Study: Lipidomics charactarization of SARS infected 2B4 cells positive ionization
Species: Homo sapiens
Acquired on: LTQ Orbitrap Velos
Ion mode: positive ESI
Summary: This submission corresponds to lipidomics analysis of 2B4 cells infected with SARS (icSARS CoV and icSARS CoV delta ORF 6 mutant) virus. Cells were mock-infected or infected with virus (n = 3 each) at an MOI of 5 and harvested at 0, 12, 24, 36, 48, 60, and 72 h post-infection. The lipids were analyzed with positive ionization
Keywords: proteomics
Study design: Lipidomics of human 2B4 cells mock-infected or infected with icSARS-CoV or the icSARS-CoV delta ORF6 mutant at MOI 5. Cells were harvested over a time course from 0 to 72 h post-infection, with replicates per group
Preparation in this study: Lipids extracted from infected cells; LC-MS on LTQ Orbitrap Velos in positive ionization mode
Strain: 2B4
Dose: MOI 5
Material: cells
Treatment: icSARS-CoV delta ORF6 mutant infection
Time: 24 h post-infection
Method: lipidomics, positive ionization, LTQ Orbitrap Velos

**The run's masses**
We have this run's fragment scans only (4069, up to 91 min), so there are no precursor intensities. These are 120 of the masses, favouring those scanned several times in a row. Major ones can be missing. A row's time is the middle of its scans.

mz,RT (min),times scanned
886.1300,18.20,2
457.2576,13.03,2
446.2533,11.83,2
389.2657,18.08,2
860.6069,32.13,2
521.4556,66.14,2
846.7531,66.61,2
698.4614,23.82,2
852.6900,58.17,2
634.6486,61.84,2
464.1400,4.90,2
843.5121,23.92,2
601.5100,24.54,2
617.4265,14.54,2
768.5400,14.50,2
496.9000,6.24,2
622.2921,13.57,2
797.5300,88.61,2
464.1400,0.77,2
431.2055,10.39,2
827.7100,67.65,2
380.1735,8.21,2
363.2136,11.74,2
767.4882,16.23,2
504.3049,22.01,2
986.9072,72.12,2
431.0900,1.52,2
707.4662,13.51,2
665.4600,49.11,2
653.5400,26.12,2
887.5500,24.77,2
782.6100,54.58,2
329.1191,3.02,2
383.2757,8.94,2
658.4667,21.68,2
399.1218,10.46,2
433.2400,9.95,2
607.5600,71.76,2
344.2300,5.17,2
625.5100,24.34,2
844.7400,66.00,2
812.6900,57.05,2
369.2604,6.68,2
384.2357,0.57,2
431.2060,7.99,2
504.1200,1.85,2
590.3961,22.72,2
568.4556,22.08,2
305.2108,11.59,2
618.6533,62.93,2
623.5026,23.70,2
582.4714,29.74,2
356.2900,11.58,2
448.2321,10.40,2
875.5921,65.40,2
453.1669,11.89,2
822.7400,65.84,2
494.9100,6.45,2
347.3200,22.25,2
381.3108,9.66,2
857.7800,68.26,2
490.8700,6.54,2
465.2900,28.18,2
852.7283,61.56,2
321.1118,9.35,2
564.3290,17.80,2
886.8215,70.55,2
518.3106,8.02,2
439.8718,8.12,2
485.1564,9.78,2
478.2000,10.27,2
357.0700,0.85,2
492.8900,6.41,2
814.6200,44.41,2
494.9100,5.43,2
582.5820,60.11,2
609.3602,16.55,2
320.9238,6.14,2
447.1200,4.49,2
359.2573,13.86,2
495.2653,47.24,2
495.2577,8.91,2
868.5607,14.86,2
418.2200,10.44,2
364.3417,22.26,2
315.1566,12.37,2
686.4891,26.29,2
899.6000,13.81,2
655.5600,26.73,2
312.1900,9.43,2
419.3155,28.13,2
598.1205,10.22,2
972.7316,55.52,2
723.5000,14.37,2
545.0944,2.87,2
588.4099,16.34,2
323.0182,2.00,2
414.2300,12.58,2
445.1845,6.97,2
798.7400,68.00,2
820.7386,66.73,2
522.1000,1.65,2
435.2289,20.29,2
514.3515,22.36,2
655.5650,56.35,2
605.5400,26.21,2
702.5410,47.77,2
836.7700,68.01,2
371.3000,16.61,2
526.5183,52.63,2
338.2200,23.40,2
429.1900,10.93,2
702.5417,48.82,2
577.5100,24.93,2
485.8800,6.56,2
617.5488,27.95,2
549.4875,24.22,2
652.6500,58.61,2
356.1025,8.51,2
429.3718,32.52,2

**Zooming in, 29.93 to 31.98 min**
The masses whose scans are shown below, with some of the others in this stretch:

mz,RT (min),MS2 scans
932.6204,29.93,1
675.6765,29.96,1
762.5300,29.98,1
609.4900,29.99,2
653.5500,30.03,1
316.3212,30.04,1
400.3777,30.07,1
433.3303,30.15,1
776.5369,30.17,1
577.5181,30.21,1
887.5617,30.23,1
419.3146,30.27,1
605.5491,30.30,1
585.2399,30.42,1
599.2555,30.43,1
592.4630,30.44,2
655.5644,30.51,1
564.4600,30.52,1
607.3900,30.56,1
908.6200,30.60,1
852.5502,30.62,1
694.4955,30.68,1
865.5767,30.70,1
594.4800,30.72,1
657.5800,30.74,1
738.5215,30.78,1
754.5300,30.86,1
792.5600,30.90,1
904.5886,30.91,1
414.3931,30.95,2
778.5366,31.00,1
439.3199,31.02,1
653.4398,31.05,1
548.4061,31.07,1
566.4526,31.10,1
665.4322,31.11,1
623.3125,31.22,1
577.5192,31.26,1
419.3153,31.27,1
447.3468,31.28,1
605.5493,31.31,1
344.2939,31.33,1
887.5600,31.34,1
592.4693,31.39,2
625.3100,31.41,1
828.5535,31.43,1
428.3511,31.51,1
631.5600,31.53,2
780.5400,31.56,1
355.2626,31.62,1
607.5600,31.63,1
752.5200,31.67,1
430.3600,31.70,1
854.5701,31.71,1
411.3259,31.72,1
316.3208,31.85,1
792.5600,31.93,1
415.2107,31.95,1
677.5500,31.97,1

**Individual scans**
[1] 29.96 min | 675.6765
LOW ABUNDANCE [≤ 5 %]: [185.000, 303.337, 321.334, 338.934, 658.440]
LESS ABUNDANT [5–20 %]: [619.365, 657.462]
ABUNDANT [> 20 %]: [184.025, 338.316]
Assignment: Best ion formula, uncertain: C44H87N2O2+. A better scan would help confirm this.

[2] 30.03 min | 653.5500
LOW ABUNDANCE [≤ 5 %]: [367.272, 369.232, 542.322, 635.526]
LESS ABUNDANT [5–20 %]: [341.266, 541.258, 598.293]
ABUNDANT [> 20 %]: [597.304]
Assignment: Best ion formula, uncertain: C41H74NaO4+. This ion alone may not settle the call. Some main peaks are unassigned, so the spectrum may be mixed.

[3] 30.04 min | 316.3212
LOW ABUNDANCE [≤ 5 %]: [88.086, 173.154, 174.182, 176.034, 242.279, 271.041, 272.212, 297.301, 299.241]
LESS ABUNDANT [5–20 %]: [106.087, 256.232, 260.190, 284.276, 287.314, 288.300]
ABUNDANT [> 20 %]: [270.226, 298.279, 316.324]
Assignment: Best ion formula, uncertain: C19H42NO2+. A better scan would help confirm this. Some main peaks are unassigned, so the spectrum may be mixed.

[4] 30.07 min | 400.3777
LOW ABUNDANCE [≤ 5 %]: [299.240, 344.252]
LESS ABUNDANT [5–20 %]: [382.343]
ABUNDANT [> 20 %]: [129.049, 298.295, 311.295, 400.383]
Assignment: Best ion formula, uncertain: C24H50NO3+. A better scan would help confirm this. Some main peaks are unassigned, so the spectrum may be mixed.

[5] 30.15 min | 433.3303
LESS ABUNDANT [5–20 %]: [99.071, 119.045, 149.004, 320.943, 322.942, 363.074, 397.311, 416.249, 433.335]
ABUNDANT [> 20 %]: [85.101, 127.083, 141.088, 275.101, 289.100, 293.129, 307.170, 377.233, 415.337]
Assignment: Best ion formula, uncertain: C27H45O4+. A better scan would help confirm this. Some main peaks are unassigned, so the spectrum may be mixed.

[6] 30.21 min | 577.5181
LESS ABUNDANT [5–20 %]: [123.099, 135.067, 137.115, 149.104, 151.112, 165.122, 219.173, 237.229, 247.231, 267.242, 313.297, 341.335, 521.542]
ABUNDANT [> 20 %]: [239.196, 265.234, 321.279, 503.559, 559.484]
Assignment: Ion formula C37H69O4+; adduct and structure open. A better scan would help confirm this. Some main peaks are unassigned, so the spectrum may be mixed.

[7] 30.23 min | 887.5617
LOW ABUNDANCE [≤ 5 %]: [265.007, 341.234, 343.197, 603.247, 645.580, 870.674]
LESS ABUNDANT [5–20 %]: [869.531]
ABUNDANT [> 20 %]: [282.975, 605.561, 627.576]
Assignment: Best ion formula, uncertain: C47H84O13P+. A better scan would help confirm this.

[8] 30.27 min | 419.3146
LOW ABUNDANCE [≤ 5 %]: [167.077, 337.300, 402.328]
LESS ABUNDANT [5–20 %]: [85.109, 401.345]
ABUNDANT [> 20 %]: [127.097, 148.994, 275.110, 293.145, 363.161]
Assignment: Ion formula C26H43O4+; adduct and structure open. A better scan would help confirm this. Some main peaks are unassigned, so the spectrum may be mixed.

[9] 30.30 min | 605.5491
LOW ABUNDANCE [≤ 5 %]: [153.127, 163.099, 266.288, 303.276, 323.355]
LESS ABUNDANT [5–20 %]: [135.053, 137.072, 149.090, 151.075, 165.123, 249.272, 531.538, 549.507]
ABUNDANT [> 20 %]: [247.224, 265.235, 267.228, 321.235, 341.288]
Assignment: Ion formula C39H73O4+; adduct and structure open. A better scan would help confirm this. Some main peaks are unassigned, so the spectrum may be mixed.

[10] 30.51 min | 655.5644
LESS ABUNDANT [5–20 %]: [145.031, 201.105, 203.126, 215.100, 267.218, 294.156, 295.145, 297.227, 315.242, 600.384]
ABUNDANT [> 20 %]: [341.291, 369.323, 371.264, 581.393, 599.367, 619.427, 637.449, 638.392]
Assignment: Ion formula C43H75O4+; adduct and structure open. A better scan would help confirm this. Some main peaks are unassigned, so the spectrum may be mixed.

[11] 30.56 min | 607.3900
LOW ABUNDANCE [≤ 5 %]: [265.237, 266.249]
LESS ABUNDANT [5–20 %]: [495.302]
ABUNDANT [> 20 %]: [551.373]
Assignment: Best ion formula, uncertain: C38H56O4P+. A better scan would help confirm this. Some main peaks are unassigned, so the spectrum may be mixed.

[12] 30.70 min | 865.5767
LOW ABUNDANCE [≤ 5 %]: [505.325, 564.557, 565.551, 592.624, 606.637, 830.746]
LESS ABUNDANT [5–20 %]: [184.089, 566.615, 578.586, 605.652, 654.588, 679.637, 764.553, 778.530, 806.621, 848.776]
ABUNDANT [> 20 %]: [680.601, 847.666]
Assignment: Best ion formula, uncertain: C45H86O13P+. This ion alone may not settle the call.

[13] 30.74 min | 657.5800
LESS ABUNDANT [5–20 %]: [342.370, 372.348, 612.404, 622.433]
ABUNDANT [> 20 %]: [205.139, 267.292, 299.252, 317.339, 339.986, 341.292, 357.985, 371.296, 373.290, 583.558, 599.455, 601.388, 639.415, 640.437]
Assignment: Ion formula C43H77O4+; adduct and structure open. A better scan would help confirm this. Some main peaks are unassigned, so the spectrum may be mixed.

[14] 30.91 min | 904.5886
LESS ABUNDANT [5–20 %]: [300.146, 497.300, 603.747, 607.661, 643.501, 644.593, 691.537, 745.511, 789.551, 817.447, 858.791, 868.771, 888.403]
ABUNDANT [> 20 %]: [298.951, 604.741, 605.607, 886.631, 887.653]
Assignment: Best ion formula, uncertain: C47H87NO13P+. Some main peaks are unassigned, so the spectrum may be mixed.

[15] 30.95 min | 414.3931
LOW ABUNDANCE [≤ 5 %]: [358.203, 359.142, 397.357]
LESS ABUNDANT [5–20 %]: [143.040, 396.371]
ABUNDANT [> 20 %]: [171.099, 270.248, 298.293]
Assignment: Ion formula C25H52NO3+; adduct and structure open. A better scan would help confirm this. Some main peaks are unassigned, so the spectrum may be mixed.

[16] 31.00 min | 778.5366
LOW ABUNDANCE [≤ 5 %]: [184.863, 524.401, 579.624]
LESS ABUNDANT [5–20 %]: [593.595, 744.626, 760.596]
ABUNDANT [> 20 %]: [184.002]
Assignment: Lipid PC 36:6 (C44H76NO8P, [M+H]+); chains and positions are not fixed. Confidence 0.95.

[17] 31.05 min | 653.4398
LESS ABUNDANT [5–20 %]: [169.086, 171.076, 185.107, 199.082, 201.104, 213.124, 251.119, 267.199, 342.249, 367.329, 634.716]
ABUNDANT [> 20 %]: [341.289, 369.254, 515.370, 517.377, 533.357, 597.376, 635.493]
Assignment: Low-mass fragments fit 171.076 C7H11N2O3+, 169.086 C9H13O3+. Formula: undetermined. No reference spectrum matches.

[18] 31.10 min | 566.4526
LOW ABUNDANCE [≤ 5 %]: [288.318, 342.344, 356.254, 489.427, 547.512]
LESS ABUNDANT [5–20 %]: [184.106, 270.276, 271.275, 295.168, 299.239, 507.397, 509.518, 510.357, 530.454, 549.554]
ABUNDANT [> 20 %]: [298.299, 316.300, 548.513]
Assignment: Ion formula C30H65NO6P+; adduct and structure open. A better scan would help confirm this.

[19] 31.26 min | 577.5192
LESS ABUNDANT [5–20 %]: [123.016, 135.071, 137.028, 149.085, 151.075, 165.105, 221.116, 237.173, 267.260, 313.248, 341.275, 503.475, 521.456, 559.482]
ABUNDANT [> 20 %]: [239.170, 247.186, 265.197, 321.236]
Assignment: Best ion formula, uncertain: C37H69O4+. A better scan would help confirm this.

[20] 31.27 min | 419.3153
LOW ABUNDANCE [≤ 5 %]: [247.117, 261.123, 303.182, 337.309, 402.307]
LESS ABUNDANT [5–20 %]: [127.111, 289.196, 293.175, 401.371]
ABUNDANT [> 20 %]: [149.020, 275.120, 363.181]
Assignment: Ion formula C26H43O4+; adduct and structure open. A better scan would help confirm this. Some main peaks are unassigned, so the spectrum may be mixed.

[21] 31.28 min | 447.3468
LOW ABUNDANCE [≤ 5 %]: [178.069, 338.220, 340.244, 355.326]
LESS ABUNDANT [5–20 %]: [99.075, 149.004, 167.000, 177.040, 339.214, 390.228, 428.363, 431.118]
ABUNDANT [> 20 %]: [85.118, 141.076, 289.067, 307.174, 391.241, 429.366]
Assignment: Best ion formula, uncertain: C28H47O4+. A better scan would help confirm this. Some main peaks are unassigned, so the spectrum may be mixed.

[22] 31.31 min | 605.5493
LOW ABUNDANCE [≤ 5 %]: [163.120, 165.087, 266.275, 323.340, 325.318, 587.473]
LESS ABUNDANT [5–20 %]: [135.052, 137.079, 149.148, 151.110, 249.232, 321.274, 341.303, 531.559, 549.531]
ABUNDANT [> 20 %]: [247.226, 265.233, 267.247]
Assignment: Best ion formula, uncertain: C39H73O4+. Some main peaks are unassigned, so the spectrum may be mixed.

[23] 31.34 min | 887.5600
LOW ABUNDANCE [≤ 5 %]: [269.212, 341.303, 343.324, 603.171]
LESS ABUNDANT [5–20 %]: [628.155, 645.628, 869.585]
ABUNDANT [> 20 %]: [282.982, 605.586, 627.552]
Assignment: Tentatively the lipid PI 38:4 (C47H83O13P, [M+H]+). A better scan would help confirm this. Confidence 0.65.
Annotated peaks: 605.586: C40H77O3+ | 627.552: C45H71O+

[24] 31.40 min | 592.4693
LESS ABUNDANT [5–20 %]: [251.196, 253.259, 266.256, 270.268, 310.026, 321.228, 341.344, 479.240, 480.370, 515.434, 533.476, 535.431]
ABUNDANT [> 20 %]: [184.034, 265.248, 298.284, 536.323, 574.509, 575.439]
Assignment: Ion formula C32H67NO6P+; adduct and structure open. A better scan would help confirm this.

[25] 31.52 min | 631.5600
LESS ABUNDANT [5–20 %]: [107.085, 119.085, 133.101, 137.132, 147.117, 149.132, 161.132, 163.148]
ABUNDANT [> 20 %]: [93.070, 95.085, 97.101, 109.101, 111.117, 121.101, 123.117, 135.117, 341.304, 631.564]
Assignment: Low-mass fragments fit 163.148 C12H19+, 161.132 C12H17+, 149.132 C11H17+, 147.117 C11H15+, 137.132 C10H17+, 135.117 C10H15+, 133.101 C10H13+, 123.117 C9H15+, 121.101 C9H13+, 119.085 C9H11+, 111.117 C8H15+, 109.101 C8H13+, 107.085 C8H11+, 97.101 C7H13+, 95.085 C7H11+, 93.070 C7H9+. Formula candidates: C36H75N2O6+ 0.38. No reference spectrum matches.

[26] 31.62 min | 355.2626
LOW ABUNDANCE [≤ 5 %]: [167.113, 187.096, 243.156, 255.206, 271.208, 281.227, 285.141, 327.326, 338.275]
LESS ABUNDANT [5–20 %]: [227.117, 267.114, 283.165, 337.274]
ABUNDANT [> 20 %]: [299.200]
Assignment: Best ion formula, uncertain: C24H35O2+. Confidence 0.76.
Annotated peaks: 281.227: C21H29+ (C3H6O2 lost) | 299.200: C20H27O2+ (C4H8 lost)

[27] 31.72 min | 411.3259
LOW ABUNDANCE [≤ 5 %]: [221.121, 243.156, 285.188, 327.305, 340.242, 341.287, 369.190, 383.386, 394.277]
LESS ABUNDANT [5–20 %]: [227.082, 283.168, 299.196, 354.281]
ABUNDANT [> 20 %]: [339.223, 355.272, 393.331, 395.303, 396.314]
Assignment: Best ion formula, uncertain: C28H43O2+. A better scan would help confirm this. Some main peaks are unassigned, so the spectrum may be mixed.

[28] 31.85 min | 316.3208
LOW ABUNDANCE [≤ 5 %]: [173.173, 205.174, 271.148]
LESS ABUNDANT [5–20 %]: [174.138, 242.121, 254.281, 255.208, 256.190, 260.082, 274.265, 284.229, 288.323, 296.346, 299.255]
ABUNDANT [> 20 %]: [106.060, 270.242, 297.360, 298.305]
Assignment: Best ion formula, uncertain: C19H42NO2+. Some main peaks are unassigned, so the spectrum may be mixed.

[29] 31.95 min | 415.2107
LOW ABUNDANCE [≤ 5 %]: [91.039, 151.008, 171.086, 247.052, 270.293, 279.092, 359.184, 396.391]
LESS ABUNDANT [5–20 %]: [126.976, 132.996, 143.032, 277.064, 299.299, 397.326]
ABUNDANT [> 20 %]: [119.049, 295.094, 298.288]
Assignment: Best ion formula, uncertain: C24H31O6+. Confidence 0.76.
Annotated peaks: 119.049: C8H7O+ | 359.184: C21H27O5+ (C3H4O lost)
Possible structures for C24H30O6 [M+H]+ (probability): Cc1cccc(C(=O)OOC(C)(C)CCC(C)(C)OOC(=O)c2cccc(C)c2)c1 0.10 | none of these 0.90

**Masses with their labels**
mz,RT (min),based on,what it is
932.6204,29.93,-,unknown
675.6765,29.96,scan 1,tentatively C44H87N2O2+
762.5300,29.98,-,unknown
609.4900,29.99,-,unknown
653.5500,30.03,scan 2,tentatively C41H74NaO4+ (the spectrum may be mixed)
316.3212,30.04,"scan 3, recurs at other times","tentatively C19H42NO2+ (the spectrum may be mixed) (perhaps background, or a peak's tail)"
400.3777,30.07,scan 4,tentatively C24H50NO3+ (the spectrum may be mixed)
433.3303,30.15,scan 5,tentatively C27H45O4+ (the spectrum may be mixed)
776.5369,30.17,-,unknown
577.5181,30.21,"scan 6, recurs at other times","probably C37H69O4+ (the spectrum may be mixed) (perhaps background, or a peak's tail)"
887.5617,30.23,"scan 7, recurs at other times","tentatively C47H84O13P+ (perhaps background, or a peak's tail)"
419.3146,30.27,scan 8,probably C26H43O4+ (the spectrum may be mixed)
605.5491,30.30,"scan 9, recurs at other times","probably C39H73O4+ (the spectrum may be mixed) (perhaps background, or a peak's tail)"
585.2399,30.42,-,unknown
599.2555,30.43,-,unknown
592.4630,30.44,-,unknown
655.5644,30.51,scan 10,probably C43H75O4+ (the spectrum may be mixed)
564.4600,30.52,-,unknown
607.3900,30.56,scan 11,tentatively C38H56O4P+ (the spectrum may be mixed)
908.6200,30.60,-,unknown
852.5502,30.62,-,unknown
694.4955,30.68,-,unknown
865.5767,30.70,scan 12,tentatively C45H86O13P+
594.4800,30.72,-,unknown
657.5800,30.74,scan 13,probably C43H77O4+ (the spectrum may be mixed)
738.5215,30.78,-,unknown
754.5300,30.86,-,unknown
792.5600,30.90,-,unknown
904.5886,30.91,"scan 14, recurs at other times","tentatively C47H87NO13P+ (the spectrum may be mixed) (perhaps background, or a peak's tail)"
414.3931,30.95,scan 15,probably C25H52NO3+ (the spectrum may be mixed)
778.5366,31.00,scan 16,"PC 36:6, C44H76NO8P [M+H]+"
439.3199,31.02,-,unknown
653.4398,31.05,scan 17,unknown
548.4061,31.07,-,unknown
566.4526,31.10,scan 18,probably C30H65NO6P+
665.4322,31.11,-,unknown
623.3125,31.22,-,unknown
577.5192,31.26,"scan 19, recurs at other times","tentatively C37H69O4+ (perhaps background, or a peak's tail)"
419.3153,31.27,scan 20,probably C26H43O4+ (the spectrum may be mixed)
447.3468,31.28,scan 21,tentatively C28H47O4+ (the spectrum may be mixed)
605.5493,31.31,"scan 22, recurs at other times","tentatively C39H73O4+ (the spectrum may be mixed) (perhaps background, or a peak's tail)"
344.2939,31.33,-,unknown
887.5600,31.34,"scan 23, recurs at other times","tentatively PI 38:4, C47H83O13P [M+H]+ (perhaps background, or a peak's tail)"
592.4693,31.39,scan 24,probably C32H67NO6P+
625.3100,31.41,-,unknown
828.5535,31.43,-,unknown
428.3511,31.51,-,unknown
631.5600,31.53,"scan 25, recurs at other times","unknown (perhaps background, or a peak's tail)"
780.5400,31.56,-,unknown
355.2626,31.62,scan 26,tentatively C24H35O2+
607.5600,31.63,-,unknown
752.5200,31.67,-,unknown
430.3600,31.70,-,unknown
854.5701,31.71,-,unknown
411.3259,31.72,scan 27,tentatively C28H43O2+ (the spectrum may be mixed)
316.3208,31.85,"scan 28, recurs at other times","tentatively C19H42NO2+ (the spectrum may be mixed) (perhaps background, or a peak's tail)"
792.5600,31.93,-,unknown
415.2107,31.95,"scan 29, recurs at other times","tentatively C24H31O6+ (perhaps background, or a peak's tail)"
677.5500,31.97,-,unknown